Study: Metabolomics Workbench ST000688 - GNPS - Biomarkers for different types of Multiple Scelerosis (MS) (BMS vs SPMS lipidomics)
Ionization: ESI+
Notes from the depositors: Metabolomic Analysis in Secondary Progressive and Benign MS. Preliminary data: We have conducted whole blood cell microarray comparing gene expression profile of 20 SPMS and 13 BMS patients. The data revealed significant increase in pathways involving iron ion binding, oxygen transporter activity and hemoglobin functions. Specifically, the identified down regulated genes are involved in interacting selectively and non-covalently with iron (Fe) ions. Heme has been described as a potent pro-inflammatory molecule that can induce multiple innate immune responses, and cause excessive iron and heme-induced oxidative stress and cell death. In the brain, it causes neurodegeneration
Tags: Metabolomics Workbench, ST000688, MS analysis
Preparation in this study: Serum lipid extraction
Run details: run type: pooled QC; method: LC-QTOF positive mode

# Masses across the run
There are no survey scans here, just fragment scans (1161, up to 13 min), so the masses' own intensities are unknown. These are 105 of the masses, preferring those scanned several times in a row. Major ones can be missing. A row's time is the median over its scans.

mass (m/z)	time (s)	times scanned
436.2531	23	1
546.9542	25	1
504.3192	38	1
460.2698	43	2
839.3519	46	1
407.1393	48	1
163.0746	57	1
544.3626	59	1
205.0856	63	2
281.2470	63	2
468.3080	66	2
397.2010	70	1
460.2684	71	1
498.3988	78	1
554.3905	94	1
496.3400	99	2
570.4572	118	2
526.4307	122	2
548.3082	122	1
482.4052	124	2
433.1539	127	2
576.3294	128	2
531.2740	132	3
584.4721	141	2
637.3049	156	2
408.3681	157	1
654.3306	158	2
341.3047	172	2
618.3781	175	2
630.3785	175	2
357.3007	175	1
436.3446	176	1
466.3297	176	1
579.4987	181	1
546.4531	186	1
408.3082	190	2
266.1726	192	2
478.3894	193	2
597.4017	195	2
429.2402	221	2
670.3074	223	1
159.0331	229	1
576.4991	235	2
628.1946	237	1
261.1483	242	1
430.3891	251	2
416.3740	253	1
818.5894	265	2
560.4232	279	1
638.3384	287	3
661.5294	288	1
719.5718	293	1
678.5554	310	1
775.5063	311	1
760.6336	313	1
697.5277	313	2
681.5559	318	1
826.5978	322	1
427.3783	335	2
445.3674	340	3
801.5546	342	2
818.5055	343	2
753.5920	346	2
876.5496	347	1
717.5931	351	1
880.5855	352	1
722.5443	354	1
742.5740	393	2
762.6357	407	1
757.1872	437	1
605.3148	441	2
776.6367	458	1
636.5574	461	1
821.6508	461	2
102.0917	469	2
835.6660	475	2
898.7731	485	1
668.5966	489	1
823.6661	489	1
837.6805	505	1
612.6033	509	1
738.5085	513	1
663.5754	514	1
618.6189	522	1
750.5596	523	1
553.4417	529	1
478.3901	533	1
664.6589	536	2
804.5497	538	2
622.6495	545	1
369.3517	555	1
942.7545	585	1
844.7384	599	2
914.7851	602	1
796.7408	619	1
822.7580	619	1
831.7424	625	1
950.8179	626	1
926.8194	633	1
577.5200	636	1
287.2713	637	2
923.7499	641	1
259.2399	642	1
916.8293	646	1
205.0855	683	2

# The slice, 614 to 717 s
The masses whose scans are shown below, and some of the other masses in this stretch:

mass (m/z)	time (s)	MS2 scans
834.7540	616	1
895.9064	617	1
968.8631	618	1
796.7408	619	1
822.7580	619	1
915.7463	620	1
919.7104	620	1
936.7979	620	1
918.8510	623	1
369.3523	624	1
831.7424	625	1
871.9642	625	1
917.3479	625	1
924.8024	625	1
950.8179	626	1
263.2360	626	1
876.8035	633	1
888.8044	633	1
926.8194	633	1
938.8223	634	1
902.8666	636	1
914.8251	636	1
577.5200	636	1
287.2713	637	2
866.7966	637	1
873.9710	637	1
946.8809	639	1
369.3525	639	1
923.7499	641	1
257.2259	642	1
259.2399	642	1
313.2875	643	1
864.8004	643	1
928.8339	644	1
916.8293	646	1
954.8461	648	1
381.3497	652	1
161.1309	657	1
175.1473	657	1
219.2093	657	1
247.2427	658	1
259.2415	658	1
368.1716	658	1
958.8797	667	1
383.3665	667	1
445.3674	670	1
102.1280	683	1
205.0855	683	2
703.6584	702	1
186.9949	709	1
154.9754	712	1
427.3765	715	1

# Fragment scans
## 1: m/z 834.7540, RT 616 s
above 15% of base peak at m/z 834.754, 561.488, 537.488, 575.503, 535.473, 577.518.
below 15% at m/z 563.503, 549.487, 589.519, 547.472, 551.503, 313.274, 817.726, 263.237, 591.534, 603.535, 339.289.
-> Level 3: TG 49:2 | C52H96O6 | [M+NH4]+.
Annotated peaks:
- 535.473 C34H63O4+
- 537.488 C34H65O4+
- 547.472 C35H63O4+
- 549.487 C35H65O4+
- 551.503 C35H67O4+
- 561.488 C36H65O4+
- 563.503 C36H67O4+
- 575.503 C37H67O4+
- 577.518 C37H69O4+
- 589.519 C38H69O4+
- 834.754 C52H100NO6+ precursor

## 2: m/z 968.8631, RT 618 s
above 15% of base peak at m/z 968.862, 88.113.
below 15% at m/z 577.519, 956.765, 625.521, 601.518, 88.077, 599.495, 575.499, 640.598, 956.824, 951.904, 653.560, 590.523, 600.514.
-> Best ion formula, uncertain: C62H114NO6+. A better scan would help confirm this.
Annotated peaks:
- 575.499 C37H67O4+
- 577.519 C37H69O4+
- 601.518 C39H69O4+
- 625.521 C41H69O4+
- 968.862 C62H114NO6+ precursor

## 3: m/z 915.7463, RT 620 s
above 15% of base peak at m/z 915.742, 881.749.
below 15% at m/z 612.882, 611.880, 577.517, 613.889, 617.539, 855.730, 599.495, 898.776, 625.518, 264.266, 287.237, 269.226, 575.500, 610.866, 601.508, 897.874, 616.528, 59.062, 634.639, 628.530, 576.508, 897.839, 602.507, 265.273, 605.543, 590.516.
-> Best ion formula, uncertain: C60H99O6+.

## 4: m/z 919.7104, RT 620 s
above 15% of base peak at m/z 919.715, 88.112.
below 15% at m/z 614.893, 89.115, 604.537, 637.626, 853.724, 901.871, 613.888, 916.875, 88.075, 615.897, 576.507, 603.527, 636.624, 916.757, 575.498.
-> Best ion formula, uncertain: C57H100KO6+. Another ion of the same compound would help confirm this.

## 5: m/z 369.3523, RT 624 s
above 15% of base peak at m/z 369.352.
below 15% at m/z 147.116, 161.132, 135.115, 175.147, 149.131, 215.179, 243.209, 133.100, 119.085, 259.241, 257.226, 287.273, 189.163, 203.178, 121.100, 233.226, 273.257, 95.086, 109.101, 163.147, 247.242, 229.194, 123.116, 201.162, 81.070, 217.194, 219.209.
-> [M+H-H2O]+ of C27H46O; a weak lead is Cholesterol, CC(C)CCCC(C)C1CCC2C3CC=C4CC(O)CCC4(C)C3CCC12C or something close to it.
Annotated peaks:
- 81.070 C6H9+
- 95.086 C7H11+
- 109.101 C8H13+
- 119.085 C9H11+
- 121.100 C9H13+
- 123.116 C9H15+
- 133.100 C10H13+
- 147.116 C11H15+
- 149.131 C11H17+
- 161.132 C12H17+
- 163.147 C12H19+
- 175.147 C13H19+
- 189.163 C14H21+
- 201.162 C15H21+
- 203.178 C15H23+
- 215.179 C16H23+
- 217.194 C16H25+
- 229.194 C17H25+
- 233.226 C17H29+
- 243.209 C18H27+
- 247.242 C18H31+
- 257.226 C19H29+
- 259.241 C19H31+
- 273.257 C20H33+ (C7H12 lost)
- 287.273 C21H35+ (C6H10 lost)
- 369.352 C27H45+ precursor
Ranked candidates for C27H46O [M+H-H2O]+:
- 0.38 Cholesterol, CC(C)CCCC(C)C1CCC2C3CC=C4CC(O)CCC4(C)C3CCC12C
- 0.62 not listed

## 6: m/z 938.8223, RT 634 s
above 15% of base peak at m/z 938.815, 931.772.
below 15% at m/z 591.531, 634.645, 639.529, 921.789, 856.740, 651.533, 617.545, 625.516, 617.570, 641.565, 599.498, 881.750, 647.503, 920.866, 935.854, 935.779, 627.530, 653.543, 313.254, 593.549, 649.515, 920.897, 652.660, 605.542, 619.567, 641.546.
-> triacylglycerol; TG 57:6; C60H104O6; [M+NH4]+. Sum composition; the individual chains are not resolved.
Annotated peaks:
- 313.254 C22H33O+
- 591.531 C38H71O4+
- 593.549 C38H73O4+
- 617.570 C37H77O6+
- 619.567 C40H75O4+
- 625.516 C41H69O4+
- 627.530 C41H71O4+
- 634.645 C42H84NO2+
- 651.533 C43H71O4+
- 652.660 C42H86NO3+
- 856.740 C54H98NO6+ (C6H10 lost)
- 921.789 C60H105O6+ (NH3 lost)
- 938.815 C60H108NO6+ precursor

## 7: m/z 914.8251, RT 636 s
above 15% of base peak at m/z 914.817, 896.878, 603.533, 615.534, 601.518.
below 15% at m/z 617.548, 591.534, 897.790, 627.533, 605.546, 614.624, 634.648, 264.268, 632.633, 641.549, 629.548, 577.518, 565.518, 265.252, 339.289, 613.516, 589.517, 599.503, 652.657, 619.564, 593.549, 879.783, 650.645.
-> Ion formula C58H108NO6+; adduct and structure open. Likely class: Glycerolipids.
Annotated peaks:
- 264.268 C18H34N+
- 265.252 C18H33O+
- 339.289 C21H39O3+
- 565.518 C36H69O4+
- 577.518 C37H69O4+
- 589.517 C38H69O4+
- 591.534 C38H71O4+
- 593.549 C38H73O4+
- 599.503 C39H67O4+
- 601.518 C39H69O4+
- 603.533 C39H71O4+
- 605.546 C39H73O4+
- 613.516 C40H69O4+
- 614.624 C42H80NO+
- 615.534 C40H71O4+
- 617.548 C40H73O4+
- 619.564 C40H75O4+
- 627.533 C41H71O4+
- 629.548 C41H73O4+
- 632.633 C42H82NO2+
- 634.648 C42H84NO2+
- 641.549 C42H73O4+
- 650.645 C42H84NO3+
- 652.657 C42H86NO3+
- 879.783 C58H103O5+ (H2O + NH3 lost)
- 897.790 C58H105O6+ (NH3 lost)
- 914.817 C58H108NO6+ precursor

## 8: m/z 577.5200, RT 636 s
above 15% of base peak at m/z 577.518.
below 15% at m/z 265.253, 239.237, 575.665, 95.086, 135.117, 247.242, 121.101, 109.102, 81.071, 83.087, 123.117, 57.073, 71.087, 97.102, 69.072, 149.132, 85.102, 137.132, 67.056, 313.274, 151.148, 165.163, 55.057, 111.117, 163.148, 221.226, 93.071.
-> Best ion formula, uncertain: C37H69O4+.
Annotated peaks:
- 93.071 C7H9+
- 97.102 C7H13+
- 109.102 C8H13+
- 111.117 C8H15+
- 121.101 C9H13+
- 123.117 C9H15+
- 135.117 C10H15+
- 137.132 C10H17+
- 149.132 C11H17+
- 151.148 C11H19+
- 163.148 C12H19+
- 165.163 C12H21+
- 221.226 C16H29+
- 239.237 C16H31O+
- 247.242 C18H31+
- 265.253 C18H33O+
- 313.274 C19H37O3+
- 577.518 C37H69O4+ precursor

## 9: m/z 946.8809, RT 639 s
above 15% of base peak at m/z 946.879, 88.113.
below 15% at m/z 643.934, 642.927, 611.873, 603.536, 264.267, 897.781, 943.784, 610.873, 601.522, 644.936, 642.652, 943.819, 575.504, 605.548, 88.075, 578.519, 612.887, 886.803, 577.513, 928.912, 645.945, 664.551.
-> Best ion formula, uncertain: C60H116NO6+. A better scan would help confirm this.
Annotated peaks:
- 264.267 C18H34N+
- 575.504 C37H67O4+
- 603.536 C39H71O4+
- 605.548 C39H73O4+
- 642.652 C44H84NO+
- 946.879 C60H116NO6+ precursor

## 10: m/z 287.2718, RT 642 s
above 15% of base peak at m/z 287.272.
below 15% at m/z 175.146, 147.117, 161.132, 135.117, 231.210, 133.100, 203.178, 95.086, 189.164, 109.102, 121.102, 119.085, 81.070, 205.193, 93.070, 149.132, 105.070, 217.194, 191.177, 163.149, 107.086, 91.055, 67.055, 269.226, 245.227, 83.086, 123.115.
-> Ion formula C21H35+; adduct and structure open.
Annotated peaks:
- 81.070 C6H9+
- 83.086 C6H11+
- 91.055 C7H7+
- 93.070 C7H9+
- 95.086 C7H11+
- 105.070 C8H9+
- 107.086 C8H11+
- 109.102 C8H13+
- 119.085 C9H11+
- 121.102 C9H13+
- 135.117 C10H15+
- 147.117 C11H15+
- 149.132 C11H17+
- 161.132 C12H17+
- 163.149 C12H19+
- 189.164 C14H21+ (C7H14 lost)
- 203.178 C15H23+ (C6H12 lost)
- 217.194 C16H25+ (C5H10 lost)
- 231.210 C17H27+ (C4H8 lost)
- 245.227 C18H29+ (C3H6 lost)
- 287.272 C21H35+ precursor

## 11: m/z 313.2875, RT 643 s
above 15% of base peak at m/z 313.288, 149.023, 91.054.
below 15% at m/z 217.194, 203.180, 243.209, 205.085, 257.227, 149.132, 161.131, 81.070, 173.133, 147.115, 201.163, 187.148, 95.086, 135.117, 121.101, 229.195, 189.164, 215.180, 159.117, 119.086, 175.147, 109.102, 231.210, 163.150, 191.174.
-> Small ions: 173.133 C13H17+, 159.117 C12H15+, 149.132 C11H17+, 135.117 C10H15+, 121.101 C9H13+, 109.102 C8H13+, 95.086 C7H11+, 91.054 C7H7+, 81.070 C6H9+. Formula: undetermined. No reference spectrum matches.

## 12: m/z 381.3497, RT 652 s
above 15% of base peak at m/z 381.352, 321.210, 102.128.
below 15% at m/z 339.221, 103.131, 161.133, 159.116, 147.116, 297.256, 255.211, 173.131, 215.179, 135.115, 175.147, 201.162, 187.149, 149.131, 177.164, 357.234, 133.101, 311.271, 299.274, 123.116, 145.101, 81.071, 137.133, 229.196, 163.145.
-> Small ions: 161.133 C12H17+, 159.116 C12H15+, 147.116 C11H15+, 145.101 C11H13+, 137.133 C10H17+, 133.101 C10H13+, 123.116 C9H15+, 102.128 C6H16N+. Formula: undetermined. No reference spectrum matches.

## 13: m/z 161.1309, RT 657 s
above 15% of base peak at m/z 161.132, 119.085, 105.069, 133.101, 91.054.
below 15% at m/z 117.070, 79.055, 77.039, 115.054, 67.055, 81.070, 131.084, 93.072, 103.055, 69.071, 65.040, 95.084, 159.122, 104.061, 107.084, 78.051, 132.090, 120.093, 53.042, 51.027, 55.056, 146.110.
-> Small ions: 133.101 C10H13+, 119.085 C9H11+, 117.070 C9H9+, 105.069 C8H9+, 91.054 C7H7+, 81.070 C6H9+, 69.071 C5H9+, 67.055 C5H7+. Formula: undetermined. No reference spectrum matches.

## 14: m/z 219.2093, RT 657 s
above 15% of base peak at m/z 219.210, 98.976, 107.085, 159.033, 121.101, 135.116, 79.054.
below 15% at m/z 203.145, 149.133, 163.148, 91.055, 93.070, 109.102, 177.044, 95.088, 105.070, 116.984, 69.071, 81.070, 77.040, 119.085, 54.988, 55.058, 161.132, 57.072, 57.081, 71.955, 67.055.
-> Best ion formula, uncertain: C16H27+.
Annotated peaks:
- 79.054 C6H7+
- 81.070 C6H9+
- 91.055 C7H7+
- 93.070 C7H9+
- 105.070 C8H9+
- 107.085 C8H11+
- 109.102 C8H13+
- 119.085 C9H11+
- 121.101 C9H13+ (C7H14 lost)
- 135.116 C10H15+ (C6H12 lost)
- 149.133 C11H17+ (C5H10 lost)
- 163.148 C12H19+ (C4H8 lost)
- 219.210 C16H27+ precursor

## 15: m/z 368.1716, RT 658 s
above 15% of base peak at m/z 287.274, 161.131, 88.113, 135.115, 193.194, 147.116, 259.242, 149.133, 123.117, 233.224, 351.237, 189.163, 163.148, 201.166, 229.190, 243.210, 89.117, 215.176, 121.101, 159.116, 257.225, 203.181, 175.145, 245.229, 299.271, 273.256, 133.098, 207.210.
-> Small ions: 163.148 C12H19+, 149.133 C11H17+, 123.117 C9H15+, 121.101 C9H13+. Formula: undetermined. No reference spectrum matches.

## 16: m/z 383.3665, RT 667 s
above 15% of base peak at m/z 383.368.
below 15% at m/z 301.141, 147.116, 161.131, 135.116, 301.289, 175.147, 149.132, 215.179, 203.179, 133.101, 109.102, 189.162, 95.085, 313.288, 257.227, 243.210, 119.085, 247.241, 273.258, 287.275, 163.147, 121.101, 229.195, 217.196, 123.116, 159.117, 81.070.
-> Ion formula C28H47+; adduct and structure open. Likely class: Steroids and steroid derivatives.
Annotated peaks:
- 81.070 C6H9+
- 95.085 C7H11+
- 119.085 C9H11+
- 121.101 C9H13+
- 123.116 C9H15+
- 133.101 C10H13+
- 135.116 C10H15+
- 147.116 C11H15+
- 149.132 C11H17+
- 159.117 C12H15+
- 161.131 C12H17+
- 163.147 C12H19+
- 175.147 C13H19+
- 189.162 C14H21+
- 203.179 C15H23+
- 215.179 C16H23+
- 217.196 C16H25+
- 229.195 C17H25+
- 243.210 C18H27+
- 247.241 C18H31+
- 257.227 C19H29+
- 273.258 C20H33+
- 287.275 C21H35+ (C7H12 lost)
- 301.289 C22H37+ (C6H10 lost)
- 313.288 C23H37+ (C5H10 lost)
- 383.368 C28H47+ precursor
Ranked candidates:
- 0.06 Campesterol, CC(C)C(C)CCC(C)C1CCC2C3CC=C4CC(O)CCC4(C)C3CCC12C as [M+H-H2O]+
- 0.06 C=C1CCC2(C)C(=CCC3C2CCC2(C)C(C(C)CCCC(C)C)CCC32)C1 as [M+H]+
- 0.04 6alpha-hydroxycampestanol, CC(C)C(C)CCC(C)C1CCC2C3CC(O)C4CC(O)CCC4(C)C3CCC12C as [M+H-2H2O]+
- 0.84 not listed

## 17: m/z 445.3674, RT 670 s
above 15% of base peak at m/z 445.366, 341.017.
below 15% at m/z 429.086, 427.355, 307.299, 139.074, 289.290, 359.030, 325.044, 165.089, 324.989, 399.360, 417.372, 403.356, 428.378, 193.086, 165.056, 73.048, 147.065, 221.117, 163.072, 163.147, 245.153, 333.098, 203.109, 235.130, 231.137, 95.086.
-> Reads as siloxane background ion.

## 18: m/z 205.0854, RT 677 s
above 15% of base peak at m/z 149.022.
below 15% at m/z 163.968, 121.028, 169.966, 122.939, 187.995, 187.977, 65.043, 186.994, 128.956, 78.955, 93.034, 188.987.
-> Likely Monobutyl phthalate, CCCCOC(=O)c1ccccc1C(=O)O or a close isomer (C12H14O4, [M+H-H2O]+). Likely class: Benzene and substituted derivatives.
Annotated peaks:
- 121.028 C7H5O2+ (C5H8O lost)
- 149.022 C8H5O3+ (C4H8 lost)
Ranked candidates for C12H14O4 [M+H-H2O]+:
- 0.39 Monobutyl phthalate, CCCCOC(=O)c1ccccc1C(=O)O
- 0.61 not listed

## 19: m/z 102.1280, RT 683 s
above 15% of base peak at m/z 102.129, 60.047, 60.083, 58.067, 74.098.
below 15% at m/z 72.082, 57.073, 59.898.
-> Best ion formula, uncertain: C6H16N+. May be an in-source fragment. Much of the strong signal is not assigned to this ion.

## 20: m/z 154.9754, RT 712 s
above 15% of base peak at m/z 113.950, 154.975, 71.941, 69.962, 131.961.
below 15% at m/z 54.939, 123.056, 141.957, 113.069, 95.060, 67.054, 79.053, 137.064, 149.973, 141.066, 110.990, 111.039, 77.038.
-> Reads as inorganic or metal-containing ion.

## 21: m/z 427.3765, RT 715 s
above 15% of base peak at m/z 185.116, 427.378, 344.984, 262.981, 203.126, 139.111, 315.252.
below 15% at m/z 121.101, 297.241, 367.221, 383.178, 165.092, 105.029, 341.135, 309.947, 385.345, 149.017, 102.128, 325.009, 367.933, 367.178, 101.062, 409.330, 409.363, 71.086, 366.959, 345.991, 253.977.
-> C26H51O4+; most likely C26H50O4 as [M+H]+. No structure assigned.
Annotated peaks:
- 71.086 C5H11+
- 121.101 C9H13+
- 139.111 C9H15O+
- 165.092 C10H13O2+
- 185.116 C10H17O3+
- 203.126 C10H19O4+
- 297.241 C18H33O3+
- 315.252 C18H35O4+
- 427.378 C26H51O4+ precursor

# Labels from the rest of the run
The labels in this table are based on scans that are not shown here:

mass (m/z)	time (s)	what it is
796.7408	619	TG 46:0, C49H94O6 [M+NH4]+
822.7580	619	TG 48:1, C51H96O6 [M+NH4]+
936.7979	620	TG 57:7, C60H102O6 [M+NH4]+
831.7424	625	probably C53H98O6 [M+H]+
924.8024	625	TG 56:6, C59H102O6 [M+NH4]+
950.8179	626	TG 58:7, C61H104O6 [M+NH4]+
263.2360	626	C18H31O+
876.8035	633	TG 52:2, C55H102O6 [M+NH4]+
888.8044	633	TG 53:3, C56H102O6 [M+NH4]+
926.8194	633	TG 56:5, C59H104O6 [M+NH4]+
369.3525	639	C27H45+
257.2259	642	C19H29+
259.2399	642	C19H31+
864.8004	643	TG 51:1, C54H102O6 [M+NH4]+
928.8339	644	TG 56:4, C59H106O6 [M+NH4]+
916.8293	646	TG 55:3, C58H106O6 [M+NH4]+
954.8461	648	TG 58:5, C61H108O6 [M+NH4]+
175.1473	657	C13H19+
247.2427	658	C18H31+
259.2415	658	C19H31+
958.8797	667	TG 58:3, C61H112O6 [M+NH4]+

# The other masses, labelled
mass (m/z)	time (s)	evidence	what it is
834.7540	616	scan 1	TG 49:2, C52H96O6 [M+NH4]+
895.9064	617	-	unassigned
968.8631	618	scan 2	tentatively C62H114NO6+
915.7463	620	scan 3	tentatively C60H99O6+
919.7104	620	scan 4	tentatively C57H100KO6+
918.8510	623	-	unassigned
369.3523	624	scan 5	tentatively Cholesterol or an isomer, C27H46O [M+H-H2O]+
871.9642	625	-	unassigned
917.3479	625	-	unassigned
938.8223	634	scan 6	TG 57:6, C60H104O6 [M+NH4]+
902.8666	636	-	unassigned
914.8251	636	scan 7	C58H108NO6+
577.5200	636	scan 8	tentatively C37H69O4+
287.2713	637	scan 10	C21H35+
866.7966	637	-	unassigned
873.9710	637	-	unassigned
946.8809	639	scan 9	tentatively C60H116NO6+
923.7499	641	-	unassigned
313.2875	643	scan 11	unassigned
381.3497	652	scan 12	unassigned
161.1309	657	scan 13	unassigned
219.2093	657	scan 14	tentatively C16H27+
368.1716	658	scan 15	unassigned
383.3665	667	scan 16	C28H47+
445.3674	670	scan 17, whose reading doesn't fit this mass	unassigned
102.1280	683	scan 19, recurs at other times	tentatively C6H16N+ (the spectrum may be mixed) (perhaps background, or a peak's tail)
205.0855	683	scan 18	likely Monobutyl phthalate or an isomer, C12H14O4 [M+H-H2O]+, usually a lab contaminant
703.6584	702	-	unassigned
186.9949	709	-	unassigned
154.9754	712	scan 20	probably an inorganic or metal-containing ion
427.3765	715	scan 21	probably C26H50O4 [M+H]+